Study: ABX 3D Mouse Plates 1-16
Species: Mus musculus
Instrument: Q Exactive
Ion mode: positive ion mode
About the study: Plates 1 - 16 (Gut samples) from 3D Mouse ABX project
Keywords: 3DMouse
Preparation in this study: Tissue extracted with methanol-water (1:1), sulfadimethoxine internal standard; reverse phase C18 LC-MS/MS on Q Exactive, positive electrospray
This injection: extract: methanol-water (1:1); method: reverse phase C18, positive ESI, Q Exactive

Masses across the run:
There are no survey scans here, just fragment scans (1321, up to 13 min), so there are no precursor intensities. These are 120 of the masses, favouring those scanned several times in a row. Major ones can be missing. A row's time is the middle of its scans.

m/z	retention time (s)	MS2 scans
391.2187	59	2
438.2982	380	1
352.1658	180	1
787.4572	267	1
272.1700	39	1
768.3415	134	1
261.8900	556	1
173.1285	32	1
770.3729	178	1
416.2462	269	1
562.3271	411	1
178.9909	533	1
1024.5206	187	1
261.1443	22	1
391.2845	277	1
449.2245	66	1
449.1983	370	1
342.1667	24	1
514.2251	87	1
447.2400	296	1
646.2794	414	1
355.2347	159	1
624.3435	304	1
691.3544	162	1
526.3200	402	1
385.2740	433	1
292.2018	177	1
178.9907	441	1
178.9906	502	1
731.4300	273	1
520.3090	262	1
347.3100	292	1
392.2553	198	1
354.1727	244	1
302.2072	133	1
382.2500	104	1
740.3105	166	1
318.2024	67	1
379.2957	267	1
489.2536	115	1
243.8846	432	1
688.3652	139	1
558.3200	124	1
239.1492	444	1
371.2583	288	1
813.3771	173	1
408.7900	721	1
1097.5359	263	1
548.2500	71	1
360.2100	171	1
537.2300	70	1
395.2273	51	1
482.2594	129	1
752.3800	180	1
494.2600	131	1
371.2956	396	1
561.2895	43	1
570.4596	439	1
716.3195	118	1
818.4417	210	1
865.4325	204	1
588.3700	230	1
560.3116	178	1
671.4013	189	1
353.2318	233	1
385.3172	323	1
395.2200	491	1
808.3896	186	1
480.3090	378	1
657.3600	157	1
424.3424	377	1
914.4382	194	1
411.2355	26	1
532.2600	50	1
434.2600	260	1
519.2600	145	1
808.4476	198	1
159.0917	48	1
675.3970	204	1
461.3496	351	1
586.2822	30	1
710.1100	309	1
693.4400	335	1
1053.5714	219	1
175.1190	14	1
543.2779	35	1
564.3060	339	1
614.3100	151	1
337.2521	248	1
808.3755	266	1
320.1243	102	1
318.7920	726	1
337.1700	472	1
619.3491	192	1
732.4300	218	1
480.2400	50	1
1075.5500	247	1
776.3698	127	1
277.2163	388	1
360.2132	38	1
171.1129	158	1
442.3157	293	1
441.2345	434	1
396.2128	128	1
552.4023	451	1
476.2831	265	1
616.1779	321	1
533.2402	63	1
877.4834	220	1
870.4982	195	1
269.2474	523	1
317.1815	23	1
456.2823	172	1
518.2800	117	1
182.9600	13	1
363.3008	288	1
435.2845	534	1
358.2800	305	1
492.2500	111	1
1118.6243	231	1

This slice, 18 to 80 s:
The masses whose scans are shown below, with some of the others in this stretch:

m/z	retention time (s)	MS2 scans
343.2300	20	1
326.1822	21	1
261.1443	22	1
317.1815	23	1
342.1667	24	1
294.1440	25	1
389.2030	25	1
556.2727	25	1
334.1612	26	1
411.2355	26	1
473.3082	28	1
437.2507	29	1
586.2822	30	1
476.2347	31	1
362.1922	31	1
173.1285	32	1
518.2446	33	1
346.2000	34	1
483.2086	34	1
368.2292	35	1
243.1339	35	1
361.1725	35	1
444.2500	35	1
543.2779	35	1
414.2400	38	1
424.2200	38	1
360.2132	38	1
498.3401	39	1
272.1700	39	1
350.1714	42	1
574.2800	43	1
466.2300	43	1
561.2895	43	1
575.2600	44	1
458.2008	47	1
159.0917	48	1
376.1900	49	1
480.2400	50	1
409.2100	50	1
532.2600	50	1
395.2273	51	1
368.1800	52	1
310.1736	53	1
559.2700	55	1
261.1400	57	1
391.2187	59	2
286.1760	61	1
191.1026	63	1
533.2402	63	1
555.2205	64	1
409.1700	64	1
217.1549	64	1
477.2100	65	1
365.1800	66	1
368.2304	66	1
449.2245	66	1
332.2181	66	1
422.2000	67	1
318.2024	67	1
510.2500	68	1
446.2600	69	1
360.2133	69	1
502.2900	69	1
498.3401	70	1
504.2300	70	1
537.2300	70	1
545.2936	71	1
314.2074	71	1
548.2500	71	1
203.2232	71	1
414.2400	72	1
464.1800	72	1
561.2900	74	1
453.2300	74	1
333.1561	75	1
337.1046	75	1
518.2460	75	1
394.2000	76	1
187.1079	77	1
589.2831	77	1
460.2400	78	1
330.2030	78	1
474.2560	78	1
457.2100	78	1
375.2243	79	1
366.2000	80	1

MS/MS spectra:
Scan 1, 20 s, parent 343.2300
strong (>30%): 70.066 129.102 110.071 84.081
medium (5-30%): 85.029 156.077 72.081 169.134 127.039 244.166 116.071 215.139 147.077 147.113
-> By mass alone: 147.113 C6H15N2O2+, 147.077 C5H11N2O3+, 127.039 C6H7O3+, 116.071 C5H10NO2+, 110.071 C5H8N3+, 85.029 C4H5O2+, 84.081 C5H10N+, 72.081 C4H10N+, 70.066 C4H8N+.

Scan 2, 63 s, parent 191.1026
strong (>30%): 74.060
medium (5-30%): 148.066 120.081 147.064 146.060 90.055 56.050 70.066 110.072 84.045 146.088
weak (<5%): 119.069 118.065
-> Best ion formula, uncertain: C7H15N2O4+. Possibly formed in the source.
Peaks: m/z 56.050 C3H6N+; m/z 70.066 C4H8N+; m/z 74.060 C3H8NO+; m/z 84.045 C4H6NO+; m/z 90.055 C3H8NO2+

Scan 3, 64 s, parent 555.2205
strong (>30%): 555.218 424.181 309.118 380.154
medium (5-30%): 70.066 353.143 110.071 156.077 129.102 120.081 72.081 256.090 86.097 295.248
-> Tentative formulas, best first: C26H31N6O8+ 0.09. By mass alone: 156.077 C6H10N3O2+, 120.081 C8H10N+, 110.071 C5H8N3+, 86.097 C5H12N+, 72.081 C4H10N+, 70.066 C4H8N+.

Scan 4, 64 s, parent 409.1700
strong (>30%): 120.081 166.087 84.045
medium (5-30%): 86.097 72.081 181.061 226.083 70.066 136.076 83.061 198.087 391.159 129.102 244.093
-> [M+H]+ of C18H24N4O7; a weak lead is Gln-Asp-Phe, NC(=O)CCC(N)C(=O)NC(CC(=O)O)C(=O)NC(Cc1ccccc1)C(=O)O or something close to it. Class: Polypeptides.
Peaks: m/z 70.066 C4H8N+; m/z 72.081 C4H10N+; m/z 83.061 C4H7N2+; m/z 84.045 C4H6NO+; m/z 86.097 C5H12N+; m/z 120.081 C8H10N+; m/z 136.076 C8H10NO+; m/z 166.087 C9H12NO2+; m/z 181.061 C8H9N2O3+; m/z 198.087 C8H12N3O3+; m/z 226.083 C9H12N3O4+; m/z 244.093 C9H14N3O5+

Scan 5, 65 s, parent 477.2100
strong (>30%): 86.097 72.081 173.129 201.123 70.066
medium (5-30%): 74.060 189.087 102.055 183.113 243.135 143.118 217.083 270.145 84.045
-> By mass alone: 173.129 C8H17N2O2+, 143.118 C7H15N2O+, 102.055 C4H8NO2+, 86.097 C5H12N+, 84.045 C4H6NO+, 74.060 C3H8NO+, 72.081 C4H10N+, 70.066 C4H8N+.

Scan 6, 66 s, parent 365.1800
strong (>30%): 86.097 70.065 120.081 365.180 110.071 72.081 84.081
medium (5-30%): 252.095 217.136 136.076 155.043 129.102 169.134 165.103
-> By mass alone: 169.134 C9H17N2O+, 165.103 C9H13N2O+, 136.076 C8H10NO+, 120.081 C8H10N+, 110.071 C5H8N3+, 86.097 C5H12N+, 84.081 C5H10N+, 72.081 C4H10N+, 70.065 C4H8N+.

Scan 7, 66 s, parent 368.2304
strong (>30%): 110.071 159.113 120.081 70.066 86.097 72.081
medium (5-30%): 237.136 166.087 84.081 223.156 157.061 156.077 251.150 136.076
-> Likely formula C17H29N5O4 ([M+H]+, ion C17H30N5O4+). Class: Polypeptides.
Candidates for C17H29N5O4 [M+H]+, with the chance of each: CCC(C)C(NC(=O)C(Cc1cnc[nH]1)NC(=O)C(N)C(C)C)C(=O)O 0.14; CC(C)CC(NC(=O)C(Cc1cnc[nH]1)NC(=O)C(N)C(C)C)C(=O)O 0.07; something else 0.79
Peaks: m/z 70.066 C4H8N+; m/z 72.081 C4H10N+; m/z 84.081 C5H10N+; m/z 86.097 C5H12N+; m/z 110.071 C5H8N3+; m/z 120.081 C8H10N+; m/z 136.076 C8H10NO+; m/z 156.077 C6H10N3O2+; m/z 157.061 C6H9N2O3+; m/z 159.113 C7H15N2O2+; m/z 166.087 C9H12NO2+; m/z 223.156 C11H19N4O+; m/z 237.136 C11H17N4O2+; m/z 251.150 C12H19N4O2+

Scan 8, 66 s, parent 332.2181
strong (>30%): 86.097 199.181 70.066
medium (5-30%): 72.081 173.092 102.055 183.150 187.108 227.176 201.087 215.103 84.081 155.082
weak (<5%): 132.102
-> Likely formula C15H29N3O5 ([M+H]+, ion C15H30N3O5+).
Candidates for C15H29N3O5 [M+H]+, with the chance of each: Leu-Leu-Ser, CC(C)CC(N)C(=O)NC(CC(C)C)C(=O)NC(CO)C(=O)O 0.15; Ile-Leu-Ser, CCC(C)C(N)C(=O)NC(CC(C)C)C(=O)NC(CO)C(=O)O 0.07; Leu-Ile-Ser, CCC(C)C(NC(=O)C(N)CC(C)C)C(=O)NC(CO)C(=O)O 0.06; something else 0.72
Peaks: m/z 70.066 C4H8N+; m/z 72.081 C4H10N+; m/z 84.081 C5H10N+; m/z 86.097 C5H12N+; m/z 102.055 C4H8NO2+; m/z 132.102 C6H14NO2+; m/z 155.082 C7H11N2O2+; m/z 173.092 C7H13N2O3+; m/z 183.150 C10H19N2O+; m/z 187.108 C8H15N2O3+; m/z 199.181 C11H23N2O+; m/z 201.087 C8H13N2O4+; m/z 215.103 C9H15N2O4+; m/z 227.176 C12H23N2O2+

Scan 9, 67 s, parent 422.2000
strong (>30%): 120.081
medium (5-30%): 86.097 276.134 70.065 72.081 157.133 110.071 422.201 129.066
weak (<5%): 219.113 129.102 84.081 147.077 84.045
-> By mass alone: 129.066 C5H9N2O2+, 120.081 C8H10N+, 110.071 C5H8N3+, 86.097 C5H12N+, 72.081 C4H10N+, 70.065 C4H8N+.

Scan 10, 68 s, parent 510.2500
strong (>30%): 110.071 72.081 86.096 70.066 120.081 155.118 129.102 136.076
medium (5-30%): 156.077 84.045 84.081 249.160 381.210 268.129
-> By mass alone: 156.077 C6H10N3O2+, 155.118 C8H15N2O+, 120.081 C8H10N+, 110.071 C5H8N3+, 86.096 C5H12N+, 84.081 C5H10N+, 84.045 C4H6NO+, 72.081 C4H10N+, 70.066 C4H8N+.

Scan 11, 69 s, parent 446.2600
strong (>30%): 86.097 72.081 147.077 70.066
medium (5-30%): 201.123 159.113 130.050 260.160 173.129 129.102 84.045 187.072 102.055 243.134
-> Likely formula C19H35N5O7 ([M+H]+, ion C19H36N5O7+). A better scan would help confirm this.
Candidates for C19H35N5O7 [M+H]+, with the chance of each: CC(C)CC(NC(=O)C(CO)NC(=O)C(CCC(N)=O)NC(=O)C(N)C(C)C)C(=O)O (in silico) 0.08; CCC(C)C(NC(=O)C(CO)NC(=O)C(CCC(N)=O)NC(=O)C(N)C(C)C)C(=O)O (in silico) 0.04; something else 0.88
Peaks: m/z 70.066 C4H8N+; m/z 72.081 C4H10N+; m/z 84.045 C4H6NO+; m/z 86.097 C5H12N+; m/z 102.055 C4H8NO2+; m/z 130.050 C5H8NO3+; m/z 147.077 C5H11N2O3+; m/z 159.113 C7H15N2O2+; m/z 173.129 C8H17N2O2+; m/z 187.072 C7H11N2O4+; m/z 201.123 C9H17N2O3+; m/z 243.134 C11H19N2O4+; m/z 260.160 C11H22N3O4+

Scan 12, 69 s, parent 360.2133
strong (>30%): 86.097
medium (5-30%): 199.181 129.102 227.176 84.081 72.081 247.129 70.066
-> Likely formula C16H29N3O6 ([M+H]+, ion C16H30N3O6+).
Candidates for C16H29N3O6 [M+H]+, with the chance of each: Ile-Ile-Asp, CCC(C)C(N)C(=O)NC(C(=O)NC(CC(=O)O)C(=O)O)C(C)CC 0.11; Ile-Leu-Asp, CCC(C)C(N)C(=O)NC(CC(C)C)C(=O)NC(CC(=O)O)C(=O)O 0.09; Leu-Ile-Asp, CCC(C)C(NC(=O)C(N)CC(C)C)C(=O)NC(CC(=O)O)C(=O)O 0.08; Leu-Leu-Asp, CC(C)CC(N)C(=O)NC(CC(C)C)C(=O)NC(CC(=O)O)C(=O)O 0.06; something else 0.66
Peaks: m/z 70.066 C4H8N+; m/z 72.081 C4H10N+; m/z 84.081 C5H10N+; m/z 86.097 C5H12N+; m/z 199.181 C11H23N2O+; m/z 227.176 C12H23N2O2+; m/z 247.129 C10H19N2O5+

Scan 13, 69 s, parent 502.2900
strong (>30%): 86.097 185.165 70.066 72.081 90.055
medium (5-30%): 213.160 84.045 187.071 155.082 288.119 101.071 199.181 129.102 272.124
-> By mass alone: 155.082 C7H11N2O2+, 101.071 C4H9N2O+, 90.055 C3H8NO2+, 86.097 C5H12N+, 84.045 C4H6NO+, 72.081 C4H10N+, 70.066 C4H8N+.

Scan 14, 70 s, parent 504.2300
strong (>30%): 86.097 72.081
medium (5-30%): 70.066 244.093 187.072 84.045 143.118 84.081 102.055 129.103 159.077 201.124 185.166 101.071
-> Best ion formula, uncertain: C20H34N5O10+.
Peaks: m/z 70.066 C4H8N+; m/z 72.081 C4H10N+; m/z 84.045 C4H6NO+; m/z 84.081 C5H10N+; m/z 86.097 C5H12N+; m/z 101.071 C4H9N2O+; m/z 102.055 C4H8NO2+; m/z 143.118 C7H15N2O+; m/z 159.077 C6H11N2O3+; m/z 185.166 C10H21N2O+; m/z 187.072 C7H11N2O4+; m/z 201.124 C9H17N2O3+; m/z 244.093 C9H14N3O5+

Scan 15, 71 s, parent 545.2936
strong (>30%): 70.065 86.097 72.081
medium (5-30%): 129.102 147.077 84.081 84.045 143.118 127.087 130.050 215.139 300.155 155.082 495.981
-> Likely formula C23H40N6O9 ([M+H]+, ion C23H41N6O9+). A better scan would help confirm this.
Peaks: m/z 70.065 C4H8N+; m/z 72.081 C4H10N+; m/z 84.045 C4H6NO+; m/z 84.081 C5H10N+; m/z 86.097 C5H12N+; m/z 127.087 C6H11N2O+; m/z 130.050 C5H8NO3+; m/z 143.118 C7H15N2O+; m/z 147.077 C5H11N2O3+; m/z 155.082 C7H11N2O2+; m/z 215.139 C10H19N2O3+; m/z 300.155 C13H22N3O5+

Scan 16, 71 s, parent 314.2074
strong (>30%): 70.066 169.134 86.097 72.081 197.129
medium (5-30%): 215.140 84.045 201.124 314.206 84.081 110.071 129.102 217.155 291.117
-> [M+H]+ of C15H27N3O4; a weak lead is Pro-Val-Val, CC(C)C(NC(=O)C(NC(=O)C1CCCN1)C(C)C)C(=O)O or something close to it.
Peaks: m/z 70.066 C4H8N+; m/z 72.081 C4H10N+; m/z 84.045 C4H6NO+; m/z 84.081 C5H10N+; m/z 86.097 C5H12N+; m/z 110.071 C5H8N3+; m/z 169.134 C9H17N2O+; m/z 197.129 C10H17N2O2+; m/z 201.124 C9H17N2O3+; m/z 215.140 C10H19N2O3+ (loss of C5H9NO); m/z 217.155 C10H21N2O3+ (loss of C5H7NO); m/z 314.206 C15H28N3O4+ (precursor)

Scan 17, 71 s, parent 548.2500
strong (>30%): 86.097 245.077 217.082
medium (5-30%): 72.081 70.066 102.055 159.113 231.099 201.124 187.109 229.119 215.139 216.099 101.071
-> By mass alone: 159.113 C7H15N2O2+, 102.055 C4H8NO2+, 101.071 C4H9N2O+, 86.097 C5H12N+, 72.081 C4H10N+, 70.066 C4H8N+.

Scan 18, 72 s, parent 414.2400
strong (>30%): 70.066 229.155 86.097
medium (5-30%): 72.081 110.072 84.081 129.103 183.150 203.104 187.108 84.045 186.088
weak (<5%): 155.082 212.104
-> Tentative formulas, best first: C23H32N3O4+ 0.13. By mass alone: 110.072 C5H8N3+, 86.097 C5H12N+, 84.081 C5H10N+, 84.045 C4H6NO+, 72.081 C4H10N+, 70.066 C4H8N+.

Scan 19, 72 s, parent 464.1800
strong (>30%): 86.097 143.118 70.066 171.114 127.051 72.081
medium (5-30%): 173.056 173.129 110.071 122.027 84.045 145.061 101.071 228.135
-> Likely formula C17H29N5O8S ([M+H]+, ion C17H30N5O8S+).
Candidates for C17H29N5O8S [M+H]+, with the chance of each: CC(C)CC(NC(=O)CN)C(=O)NCC(=O)NC(CC(=O)O)C(=O)NC(CS)C(=O)O (in silico) 0.19; something else 0.81
Peaks: m/z 70.066 C4H8N+; m/z 72.081 C4H10N+; m/z 84.045 C4H6NO+; m/z 86.097 C5H12N+; m/z 101.071 C4H9N2O+; m/z 110.071 C5H8N3+; m/z 122.027 C3H8NO2S+; m/z 127.051 C5H7N2O2+; m/z 143.118 C7H15N2O+; m/z 145.061 C5H9N2O3+; m/z 171.114 C8H15N2O2+; m/z 173.056 C6H9N2O4+; m/z 173.129 C8H17N2O2+; m/z 228.135 C10H18N3O3+

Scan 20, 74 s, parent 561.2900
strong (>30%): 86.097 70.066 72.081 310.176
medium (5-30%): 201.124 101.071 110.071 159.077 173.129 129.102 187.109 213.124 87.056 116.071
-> By mass alone: 173.129 C8H17N2O2+, 116.071 C5H10NO2+, 110.071 C5H8N3+, 101.071 C4H9N2O+, 87.056 C3H7N2O+, 86.097 C5H12N+, 72.081 C4H10N+, 70.066 C4H8N+.

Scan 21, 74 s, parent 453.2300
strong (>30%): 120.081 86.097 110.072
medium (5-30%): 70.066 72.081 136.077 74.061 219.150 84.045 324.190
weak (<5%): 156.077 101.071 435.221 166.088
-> Best ion formula, uncertain: C19H34N4NaO7+. This ion alone may not settle the call.
Peaks: m/z 70.066 C4H8N+; m/z 72.081 C4H10N+; m/z 74.061 C3H8NO+; m/z 84.045 C4H6NO+; m/z 86.097 C5H12N+; m/z 101.071 C4H9N2O+; m/z 110.072 C5H8N3+; m/z 120.081 C8H10N+; m/z 136.077 C8H10NO+; m/z 156.077 C6H10N3O2+; m/z 219.150 C13H19N2O+; m/z 324.190 C14H27N3NaO4+; m/z 435.221 C19H32N4NaO6+ (loss of H2O)

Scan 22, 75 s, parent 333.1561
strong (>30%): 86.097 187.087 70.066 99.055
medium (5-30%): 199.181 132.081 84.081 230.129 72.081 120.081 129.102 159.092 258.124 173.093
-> Likely CC(N)C(=O)NC(Cc1c[nH]c2ccccc12)C(=O)NCC(=O)O or a close isomer (C16H20N4O4, [M+H]+). Class: Polypeptides.
Peaks: m/z 70.066 C4H8N+; m/z 72.081 C4H10N+; m/z 84.081 C5H10N+; m/z 86.097 C5H12N+; m/z 99.055 C4H7N2O+; m/z 120.081 C8H10N+; m/z 132.081 C9H10N+; m/z 159.092 C10H11N2+; m/z 173.093 C7H13N2O3+; m/z 187.087 C11H11N2O+; m/z 230.129 C13H16N3O+; m/z 258.124 C14H16N3O2+ (loss of C2H5NO2)

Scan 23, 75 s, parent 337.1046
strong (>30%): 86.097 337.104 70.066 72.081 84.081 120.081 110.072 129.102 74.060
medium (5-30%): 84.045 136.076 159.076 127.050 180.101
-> Tentative formulas, best first: C16H13N6O3+ 0.45. By mass alone: 159.076 C6H11N2O3+, 136.076 C8H10NO+, 127.050 C5H7N2O2+, 120.081 C8H10N+, 110.072 C5H8N3+, 86.097 C5H12N+, 84.081 C5H10N+, 84.045 C4H6NO+, 74.060 C3H8NO+, 72.081 C4H10N+, 70.066 C4H8N+.

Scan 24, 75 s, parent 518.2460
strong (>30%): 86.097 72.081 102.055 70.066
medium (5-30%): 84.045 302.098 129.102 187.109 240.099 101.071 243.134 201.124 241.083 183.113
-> Likely formula C21H35N5O10 ([M+H]+, ion C21H36N5O10+).
Peaks: m/z 70.066 C4H8N+; m/z 72.081 C4H10N+; m/z 84.045 C4H6NO+; m/z 86.097 C5H12N+; m/z 101.071 C4H9N2O+; m/z 102.055 C4H8NO2+; m/z 183.113 C9H15N2O2+; m/z 187.109 C8H15N2O3+; m/z 201.124 C9H17N2O3+; m/z 240.099 C10H14N3O4+; m/z 243.134 C11H19N2O4+; m/z 302.098 C11H16N3O7+

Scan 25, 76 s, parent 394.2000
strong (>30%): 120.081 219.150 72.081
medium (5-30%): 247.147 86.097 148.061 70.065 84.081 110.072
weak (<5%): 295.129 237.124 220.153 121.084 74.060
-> By mass alone: 148.061 C5H10NO4+, 120.081 C8H10N+, 110.072 C5H8N3+, 86.097 C5H12N+, 84.081 C5H10N+, 72.081 C4H10N+, 70.065 C4H8N+.

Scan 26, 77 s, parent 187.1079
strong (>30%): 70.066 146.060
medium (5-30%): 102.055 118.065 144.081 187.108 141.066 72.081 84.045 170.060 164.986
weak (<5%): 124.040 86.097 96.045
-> [M+H]+ of C8H14N2O3; a weak lead is H-pro-ala-oh, CC(NC(=O)C1CCCN1)C(=O)O or something close to it. Class: Carboxylic acids and derivatives.
Peaks: m/z 70.066 C4H8N+; m/z 72.081 C4H10N+; m/z 84.045 C4H6NO+; m/z 86.097 C5H12N+; m/z 102.055 C4H8NO2+ (loss of C4H7NO); m/z 124.040 C6H6NO2+; m/z 141.066 C6H9N2O2+ (loss of C2H6O); m/z 187.108 C8H15N2O3+ (precursor)

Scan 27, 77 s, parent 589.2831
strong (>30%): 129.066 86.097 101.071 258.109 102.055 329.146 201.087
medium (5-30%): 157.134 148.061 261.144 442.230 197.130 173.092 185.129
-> Likely formula C24H40N6O11 ([M+H]+, ion C24H41N6O11+). Class: Carboxylic acids and derivatives.
Peaks: m/z 86.097 C5H12N+; m/z 101.071 C4H9N2O+; m/z 102.055 C4H8NO2+; m/z 129.066 C5H9N2O2+; m/z 148.061 C5H10NO4+; m/z 157.134 C8H17N2O+; m/z 173.092 C7H13N2O3+; m/z 185.129 C9H17N2O2+; m/z 197.130 C10H17N2O2+; m/z 201.087 C8H13N2O4+; m/z 258.109 C10H16N3O5+; m/z 261.144 C11H21N2O5+

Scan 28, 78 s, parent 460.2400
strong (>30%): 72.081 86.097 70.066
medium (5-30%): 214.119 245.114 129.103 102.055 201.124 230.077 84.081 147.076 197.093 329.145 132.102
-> Likely formula C19H33N5O8 ([M+H]+, ion C19H34N5O8+).
Peaks: m/z 70.066 C4H8N+; m/z 72.081 C4H10N+; m/z 84.081 C5H10N+; m/z 86.097 C5H12N+; m/z 102.055 C4H8NO2+; m/z 132.102 C6H14NO2+; m/z 147.076 C5H11N2O3+; m/z 197.093 C9H13N2O3+; m/z 201.124 C9H17N2O3+; m/z 214.119 C9H16N3O3+; m/z 230.077 C8H12N3O5+; m/z 245.114 C10H17N2O5+; m/z 329.145 C13H21N4O6+

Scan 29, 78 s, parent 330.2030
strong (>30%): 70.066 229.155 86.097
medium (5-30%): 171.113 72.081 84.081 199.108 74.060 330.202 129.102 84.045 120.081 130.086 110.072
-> Likely formula C15H27N3O5 ([M+H]+, ion C15H28N3O5+). Class: Carboxylic acids and derivatives.
Candidates for C15H27N3O5 [M+H]+, with the chance of each: Thr-Ile-Pro, CCC(C)C(NC(=O)C(N)C(C)O)C(=O)N1CCCC1C(=O)O 0.18; Thr-Pro-Ile, CCC(C)C(NC(=O)C1CCCN1C(=O)C(N)C(C)O)C(=O)O 0.04; something else 0.78
Peaks: m/z 70.066 C4H8N+; m/z 72.081 C4H10N+; m/z 74.060 C3H8NO+; m/z 84.045 C4H6NO+; m/z 84.081 C5H10N+; m/z 86.097 C5H12N+; m/z 110.072 C5H8N3+; m/z 120.081 C8H10N+; m/z 130.086 C6H12NO2+; m/z 171.113 C8H15N2O2+; m/z 199.108 C9H15N2O3+; m/z 229.155 C11H21N2O3+; m/z 330.202 C15H28N3O5+ (precursor)

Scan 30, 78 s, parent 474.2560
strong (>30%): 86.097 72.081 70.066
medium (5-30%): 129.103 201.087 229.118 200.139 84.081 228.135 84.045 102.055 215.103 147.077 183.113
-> Likely formula C20H35N5O8 ([M+H]+, ion C20H36N5O8+).
Peaks: m/z 70.066 C4H8N+; m/z 72.081 C4H10N+; m/z 84.045 C4H6NO+; m/z 84.081 C5H10N+; m/z 86.097 C5H12N+; m/z 102.055 C4H8NO2+; m/z 147.077 C5H11N2O3+; m/z 183.113 C9H15N2O2+; m/z 200.139 C9H18N3O2+; m/z 201.087 C8H13N2O4+; m/z 215.103 C9H15N2O4+; m/z 228.135 C10H18N3O3+; m/z 229.118 C10H17N2O4+

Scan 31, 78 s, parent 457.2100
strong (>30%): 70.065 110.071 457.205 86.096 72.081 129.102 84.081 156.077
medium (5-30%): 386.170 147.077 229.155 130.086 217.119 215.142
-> By mass alone: 147.077 C5H11N2O3+, 130.086 C6H12NO2+, 110.071 C5H8N3+, 86.096 C5H12N+, 84.081 C5H10N+, 72.081 C4H10N+, 70.065 C4H8N+.

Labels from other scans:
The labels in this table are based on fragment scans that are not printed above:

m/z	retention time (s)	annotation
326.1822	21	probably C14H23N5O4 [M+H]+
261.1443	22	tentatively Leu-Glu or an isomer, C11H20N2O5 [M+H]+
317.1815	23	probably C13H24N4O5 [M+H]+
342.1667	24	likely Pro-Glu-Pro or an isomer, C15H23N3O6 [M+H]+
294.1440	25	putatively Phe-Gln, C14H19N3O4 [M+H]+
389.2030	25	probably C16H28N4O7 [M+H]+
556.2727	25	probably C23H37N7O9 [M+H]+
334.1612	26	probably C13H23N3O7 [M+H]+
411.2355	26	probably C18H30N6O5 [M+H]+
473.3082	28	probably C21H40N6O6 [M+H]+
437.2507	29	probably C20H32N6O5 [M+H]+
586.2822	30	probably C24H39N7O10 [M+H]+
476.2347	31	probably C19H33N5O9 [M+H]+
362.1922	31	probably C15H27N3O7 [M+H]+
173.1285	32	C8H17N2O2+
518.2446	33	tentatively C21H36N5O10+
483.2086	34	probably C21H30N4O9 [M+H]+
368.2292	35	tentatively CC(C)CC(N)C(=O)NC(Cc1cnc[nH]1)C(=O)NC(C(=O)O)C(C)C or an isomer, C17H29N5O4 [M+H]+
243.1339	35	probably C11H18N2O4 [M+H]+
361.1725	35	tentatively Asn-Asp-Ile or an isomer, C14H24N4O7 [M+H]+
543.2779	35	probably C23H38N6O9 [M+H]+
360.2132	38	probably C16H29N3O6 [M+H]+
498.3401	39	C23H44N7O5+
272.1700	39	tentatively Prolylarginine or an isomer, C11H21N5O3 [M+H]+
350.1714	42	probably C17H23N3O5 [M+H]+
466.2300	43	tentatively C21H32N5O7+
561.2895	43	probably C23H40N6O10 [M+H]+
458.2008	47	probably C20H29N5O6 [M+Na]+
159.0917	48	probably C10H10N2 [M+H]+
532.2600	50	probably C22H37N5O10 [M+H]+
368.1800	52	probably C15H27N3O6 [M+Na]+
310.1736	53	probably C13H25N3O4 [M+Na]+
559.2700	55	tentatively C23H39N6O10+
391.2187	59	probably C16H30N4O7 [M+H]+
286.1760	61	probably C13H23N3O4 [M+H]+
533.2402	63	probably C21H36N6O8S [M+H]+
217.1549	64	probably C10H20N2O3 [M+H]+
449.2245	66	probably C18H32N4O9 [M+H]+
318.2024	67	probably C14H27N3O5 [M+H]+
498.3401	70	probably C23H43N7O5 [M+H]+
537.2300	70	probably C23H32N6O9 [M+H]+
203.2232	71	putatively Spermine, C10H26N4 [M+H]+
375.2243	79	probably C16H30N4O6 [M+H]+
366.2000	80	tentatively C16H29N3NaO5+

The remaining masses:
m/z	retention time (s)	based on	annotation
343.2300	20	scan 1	unassigned
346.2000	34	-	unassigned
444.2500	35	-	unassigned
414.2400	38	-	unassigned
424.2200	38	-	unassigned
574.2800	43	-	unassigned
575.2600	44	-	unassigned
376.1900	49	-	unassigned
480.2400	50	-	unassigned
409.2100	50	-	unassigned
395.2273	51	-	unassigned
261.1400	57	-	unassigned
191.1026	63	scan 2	tentatively C7H15N2O4+
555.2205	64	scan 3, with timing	probably [M+Na]+ of the molecule that gives 533.2402 (C21H36N6O8S)
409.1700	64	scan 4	tentatively Gln-Asp-Phe or an isomer, C18H24N4O7 [M+H]+
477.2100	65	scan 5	unassigned
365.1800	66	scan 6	unassigned
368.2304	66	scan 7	probably C17H29N5O4 [M+H]+
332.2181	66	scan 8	probably C15H29N3O5 [M+H]+
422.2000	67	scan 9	unassigned
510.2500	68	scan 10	unassigned
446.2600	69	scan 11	probably C19H35N5O7 [M+H]+
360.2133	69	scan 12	probably C16H29N3O6 [M+H]+
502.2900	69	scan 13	unassigned
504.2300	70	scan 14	tentatively C20H34N5O10+
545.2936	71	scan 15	probably C23H40N6O9 [M+H]+
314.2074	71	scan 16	tentatively Pro-Val-Val or an isomer, C15H27N3O4 [M+H]+
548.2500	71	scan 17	unassigned
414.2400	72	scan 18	unassigned
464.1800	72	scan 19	probably C17H29N5O8S [M+H]+
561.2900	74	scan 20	unassigned
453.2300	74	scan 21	tentatively C19H34N4NaO7+
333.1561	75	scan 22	likely CC(N)C(=O)NC(Cc1c[nH]c2ccccc12)C(=O)NCC(=O)O or an isomer, C16H20N4O4 [M+H]+
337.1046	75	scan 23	unassigned
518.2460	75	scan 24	probably C21H35N5O10 [M+H]+
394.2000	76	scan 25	unassigned
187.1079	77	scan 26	tentatively H-pro-ala-oh or an isomer, C8H14N2O3 [M+H]+
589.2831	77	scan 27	probably C24H40N6O11 [M+H]+
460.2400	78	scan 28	probably C19H33N5O8 [M+H]+
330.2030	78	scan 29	probably C15H27N3O5 [M+H]+
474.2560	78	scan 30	probably C20H35N5O8 [M+H]+
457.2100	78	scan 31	unassigned

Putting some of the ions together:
- At 63 s, 2 masses probably come from one molecule, C21H36N6O8S: 533.2402 [M+H]+ and 555.2205 [M+Na]+.